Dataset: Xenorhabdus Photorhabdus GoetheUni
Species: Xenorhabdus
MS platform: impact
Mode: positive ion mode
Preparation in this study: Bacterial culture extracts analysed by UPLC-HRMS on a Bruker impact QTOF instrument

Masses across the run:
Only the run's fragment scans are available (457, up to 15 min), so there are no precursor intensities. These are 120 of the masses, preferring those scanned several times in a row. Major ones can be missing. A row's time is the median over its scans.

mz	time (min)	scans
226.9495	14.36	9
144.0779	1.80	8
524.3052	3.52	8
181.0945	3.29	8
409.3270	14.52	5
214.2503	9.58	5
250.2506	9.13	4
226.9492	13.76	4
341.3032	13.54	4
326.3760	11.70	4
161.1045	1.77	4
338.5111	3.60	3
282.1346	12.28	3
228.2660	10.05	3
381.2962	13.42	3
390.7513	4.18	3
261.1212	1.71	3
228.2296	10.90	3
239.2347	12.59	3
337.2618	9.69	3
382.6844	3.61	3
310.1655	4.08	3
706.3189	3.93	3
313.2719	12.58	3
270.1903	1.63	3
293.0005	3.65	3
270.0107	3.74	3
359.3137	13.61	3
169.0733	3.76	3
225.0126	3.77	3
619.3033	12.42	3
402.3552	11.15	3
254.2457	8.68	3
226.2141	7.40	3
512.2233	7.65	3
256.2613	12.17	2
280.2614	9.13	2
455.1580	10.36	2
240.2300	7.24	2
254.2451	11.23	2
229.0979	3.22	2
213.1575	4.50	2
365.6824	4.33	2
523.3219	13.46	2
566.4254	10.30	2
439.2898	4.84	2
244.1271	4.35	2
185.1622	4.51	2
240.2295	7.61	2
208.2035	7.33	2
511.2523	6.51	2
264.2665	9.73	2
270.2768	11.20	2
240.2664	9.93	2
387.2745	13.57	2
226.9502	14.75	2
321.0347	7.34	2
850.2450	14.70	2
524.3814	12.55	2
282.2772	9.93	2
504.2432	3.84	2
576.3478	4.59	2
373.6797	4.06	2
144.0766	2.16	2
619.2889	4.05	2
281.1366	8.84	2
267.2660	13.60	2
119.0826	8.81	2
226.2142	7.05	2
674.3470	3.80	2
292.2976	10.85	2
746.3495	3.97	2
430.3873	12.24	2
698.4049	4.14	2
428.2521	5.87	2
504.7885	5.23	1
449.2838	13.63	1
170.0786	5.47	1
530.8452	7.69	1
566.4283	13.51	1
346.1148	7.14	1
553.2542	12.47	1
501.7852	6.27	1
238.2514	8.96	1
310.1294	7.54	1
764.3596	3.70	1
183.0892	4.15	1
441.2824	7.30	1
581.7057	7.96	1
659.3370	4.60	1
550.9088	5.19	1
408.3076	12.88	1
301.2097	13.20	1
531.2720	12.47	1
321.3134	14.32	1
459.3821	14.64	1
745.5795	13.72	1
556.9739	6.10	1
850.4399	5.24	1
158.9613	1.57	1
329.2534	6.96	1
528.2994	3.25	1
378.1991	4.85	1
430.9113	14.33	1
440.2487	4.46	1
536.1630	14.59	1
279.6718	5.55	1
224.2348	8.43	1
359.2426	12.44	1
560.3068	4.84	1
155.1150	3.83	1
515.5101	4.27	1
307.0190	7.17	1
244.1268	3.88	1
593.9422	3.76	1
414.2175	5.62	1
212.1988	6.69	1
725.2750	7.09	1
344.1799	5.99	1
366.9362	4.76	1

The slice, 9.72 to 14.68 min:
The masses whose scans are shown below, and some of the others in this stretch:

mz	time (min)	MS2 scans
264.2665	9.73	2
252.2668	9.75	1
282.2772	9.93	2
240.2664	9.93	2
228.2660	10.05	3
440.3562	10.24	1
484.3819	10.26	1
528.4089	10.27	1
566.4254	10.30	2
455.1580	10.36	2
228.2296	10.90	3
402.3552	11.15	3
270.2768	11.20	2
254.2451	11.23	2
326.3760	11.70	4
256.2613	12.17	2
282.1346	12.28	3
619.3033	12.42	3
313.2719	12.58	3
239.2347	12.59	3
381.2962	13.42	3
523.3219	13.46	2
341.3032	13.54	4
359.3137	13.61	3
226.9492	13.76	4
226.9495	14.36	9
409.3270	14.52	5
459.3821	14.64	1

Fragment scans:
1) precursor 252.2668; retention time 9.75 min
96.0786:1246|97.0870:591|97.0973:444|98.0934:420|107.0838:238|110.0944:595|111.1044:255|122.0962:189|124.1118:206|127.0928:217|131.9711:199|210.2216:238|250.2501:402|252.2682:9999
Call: Ion formula probably C17H34N+. A better scan would help confirm this.

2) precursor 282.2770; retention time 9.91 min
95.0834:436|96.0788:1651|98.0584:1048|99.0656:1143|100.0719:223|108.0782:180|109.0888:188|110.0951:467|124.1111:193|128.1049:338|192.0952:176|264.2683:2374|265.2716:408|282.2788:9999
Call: Ion formula C18H36NO+; adduct and structure open. Confidence 0.97.
Peak assignments: 282.2788 = C18H36NO+ (precursor); 264.2683 = C18H34N+ (loss of H2O); 128.1049 = C7H14NO+; 124.1111 = C8H14N+; 110.0951 = C7H12N+; 108.0782 = C7H10N+; 98.0584 = C5H8NO+; 96.0788 = C6H10N+; 95.0834 = C7H11+

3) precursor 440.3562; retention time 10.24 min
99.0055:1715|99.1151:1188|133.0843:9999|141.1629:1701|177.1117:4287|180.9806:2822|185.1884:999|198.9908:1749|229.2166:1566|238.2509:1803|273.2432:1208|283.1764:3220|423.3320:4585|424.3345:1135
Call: Ion C22H50NO7+, likely [M+NH4]+ of C22H46O7; structure open. Confidence 0.92. Class: Organooxygen compounds.
Peak assignments: 423.3320 = C22H47O7+ (loss of NH3); 238.2509 = C16H32N+; 229.2166 = C14H29O2+; 185.1884 = C12H25O+; 177.1117 = C8H17O4+; 141.1629 = C10H21+; 133.0843 = C6H13O3+; 99.1151 = C7H15+; 99.0055 = C4H3O3+
Chance of each structure for C22H46O7 [M+NH4]+: CCCCCCCCCCOCCOCCOCCOCCOCCOCCO, p=48%; CC(C)CCCCCCCOCCOCCOCCOCCOCCOCCO, p=5%; not listed, p=47%

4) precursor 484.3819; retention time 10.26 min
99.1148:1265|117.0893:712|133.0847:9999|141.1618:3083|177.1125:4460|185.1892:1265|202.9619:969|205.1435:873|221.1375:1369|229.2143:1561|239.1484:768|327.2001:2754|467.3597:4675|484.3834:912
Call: Ion formula C24H54NO8+; adduct and structure open. Confidence 1.00. Class: Organooxygen compounds.
Peak assignments: 484.3834 = C24H54NO8+ (precursor); 327.2001 = C14H31O8+; 239.1484 = C10H23O6+; 229.2143 = C14H29O2+; 221.1375 = C10H21O5+; 185.1892 = C12H25O+; 141.1618 = C10H21+; 133.0847 = C6H13O3+; 117.0893 = C6H13O2+; 99.1148 = C7H15+

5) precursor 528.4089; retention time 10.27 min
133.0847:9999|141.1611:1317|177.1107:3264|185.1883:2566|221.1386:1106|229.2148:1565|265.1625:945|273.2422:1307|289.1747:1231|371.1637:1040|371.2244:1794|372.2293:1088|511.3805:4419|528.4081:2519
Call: Ion C26H58NO9+, likely [M+NH4]+ of C26H54O9; structure open. Confidence 0.92. Class: Organooxygen compounds.
Peak assignments: 528.4081 = C26H58NO9+ (precursor); 511.3805 = C26H55O9+ (loss of NH3); 371.2244 = C16H35O9+; 289.1747 = C18H25O3+; 265.1625 = C12H25O6+; 229.2148 = C14H29O2+; 185.1883 = C12H25O+; 177.1107 = C8H17O4+; 141.1611 = C10H21+; 133.0847 = C6H13O3+
Chance of each structure for C26H54O9 [M+NH4]+: CCCCCCCCCCOCCOCCOCCOCCOCCOCCOCCOCCO, p=53%; CC(C)CCCCCCCOCCOCCOCCOCCOCCOCCOCCOCCO, p=4%; not listed, p=43%

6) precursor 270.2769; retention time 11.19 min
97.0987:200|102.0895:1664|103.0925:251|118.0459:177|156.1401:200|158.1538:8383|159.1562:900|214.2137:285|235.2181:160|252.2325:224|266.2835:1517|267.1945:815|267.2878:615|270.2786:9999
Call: Ion C17H36NO+, likely [M+H]+ of C17H35NO; structure open. Confidence 0.93.
Peak assignments: 270.2786 = C17H36NO+ (precursor); 158.1538 = C9H20NO+; 102.0895 = C5H12NO+
Chance of each structure for C17H35NO [M+H]+: N-octylnonanamide, CCCCCCCCNC(=O)CCCCCCCC, p=24%; N-(2-ethylhexyl)-3,5,5-trimethylhexanamide, CCCCC(CC)CNC(=O)CC(C)CC(C)(C)C, p=4%; 7-methyl-N-octyloctanamide, CCCCCCCCNC(=O)CCCCCC(C)C, p=3%; not listed, p=69%

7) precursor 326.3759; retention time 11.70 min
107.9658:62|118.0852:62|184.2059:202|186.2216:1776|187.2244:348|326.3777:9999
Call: [M]+ of C22H48N: Didecyl-dimethylammonium, CCCCCCCCCC[N+](C)(C)CCCCCCCCCC, or an isomer much like it. Confidence 0.96. Class: Organonitrogen compounds.
Peak assignments: 326.3777 = C22H48N+ (precursor); 186.2216 = C12H28N+; 184.2059 = C12H26N+

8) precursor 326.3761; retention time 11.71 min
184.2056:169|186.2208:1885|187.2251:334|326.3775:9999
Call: [M]+ of C22H48N: Didecyl-dimethylammonium, CCCCCCCCCC[N+](C)(C)CCCCCCCCCC, or an isomer much like it. Confidence 0.96. Class: Organonitrogen compounds.
Peak assignments: 326.3775 = C22H48N+ (precursor); 186.2208 = C12H28N+; 184.2056 = C12H26N+

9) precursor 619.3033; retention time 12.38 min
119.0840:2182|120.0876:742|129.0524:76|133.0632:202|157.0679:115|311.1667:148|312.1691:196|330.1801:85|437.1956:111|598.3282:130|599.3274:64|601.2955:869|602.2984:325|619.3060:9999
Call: Level 4: C35H40F2N4O4 | [M+H]+.
Peak assignments: 619.3060 = C35H41F2N4O4+ (precursor); 601.2955 = C35H39F2N4O3+ (loss of H2O)

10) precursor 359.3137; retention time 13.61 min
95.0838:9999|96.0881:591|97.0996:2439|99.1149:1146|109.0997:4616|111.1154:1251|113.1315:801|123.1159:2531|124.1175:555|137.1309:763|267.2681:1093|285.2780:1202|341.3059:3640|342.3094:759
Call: [M+H]+ of MG 18:0, C21H42O4. Confidence 0.90.
Peak assignments: 285.2780 = C18H37O2+ (loss of C3H6O2); 267.2681 = C18H35O+ (loss of C3H8O3); 137.1309 = C10H17+; 123.1159 = C9H15+; 113.1315 = C8H17+; 111.1154 = C8H15+; 109.0997 = C8H13+; 99.1149 = C7H15+; 97.0996 = C7H13+; 95.0838 = C7H11+

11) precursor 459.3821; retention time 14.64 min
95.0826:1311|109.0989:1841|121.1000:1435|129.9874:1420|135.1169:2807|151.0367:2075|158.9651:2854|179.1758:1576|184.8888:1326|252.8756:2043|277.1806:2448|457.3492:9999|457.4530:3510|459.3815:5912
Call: Low-mass fragments fit 135.1169 C10H15+. No formula scored well. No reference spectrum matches.

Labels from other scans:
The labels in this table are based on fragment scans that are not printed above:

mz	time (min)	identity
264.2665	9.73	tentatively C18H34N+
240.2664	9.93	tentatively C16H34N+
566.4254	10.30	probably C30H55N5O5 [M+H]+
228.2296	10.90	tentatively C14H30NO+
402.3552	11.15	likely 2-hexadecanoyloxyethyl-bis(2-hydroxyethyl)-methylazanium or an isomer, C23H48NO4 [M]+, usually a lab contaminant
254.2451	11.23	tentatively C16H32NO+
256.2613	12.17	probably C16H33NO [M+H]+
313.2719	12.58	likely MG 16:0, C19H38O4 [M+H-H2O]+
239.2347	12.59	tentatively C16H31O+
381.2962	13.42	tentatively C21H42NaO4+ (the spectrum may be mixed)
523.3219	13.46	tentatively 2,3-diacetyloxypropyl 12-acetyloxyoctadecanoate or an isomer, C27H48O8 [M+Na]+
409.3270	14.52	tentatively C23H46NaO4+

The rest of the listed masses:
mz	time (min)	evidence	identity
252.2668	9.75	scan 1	tentatively C17H34N+
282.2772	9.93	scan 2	C18H36NO+
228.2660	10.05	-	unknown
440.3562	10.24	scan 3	probably C22H46O7 [M+NH4]+
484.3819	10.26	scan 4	C24H54NO8+
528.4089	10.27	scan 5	probably C26H54O9 [M+NH4]+
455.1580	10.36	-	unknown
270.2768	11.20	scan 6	probably C17H35NO [M+H]+
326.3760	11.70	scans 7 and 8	Didecyl-dimethylammonium or an isomer, C22H48N [M]+, usually a lab contaminant
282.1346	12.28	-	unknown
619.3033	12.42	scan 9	probably C35H40F2N4O4 [M+H]+
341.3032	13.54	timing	probably [M+H-H2O]+ of the molecule that gives 359.3137 (MG 18:0)
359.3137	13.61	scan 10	MG 18:0, C21H42O4 [M+H]+
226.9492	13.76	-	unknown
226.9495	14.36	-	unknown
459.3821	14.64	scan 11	unknown

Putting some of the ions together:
- At 13.61 min, 2 masses probably come from one molecule, MG 18:0 (C21H42O4): 359.3137 [M+H]+ and 341.3032 [M+H-H2O]+.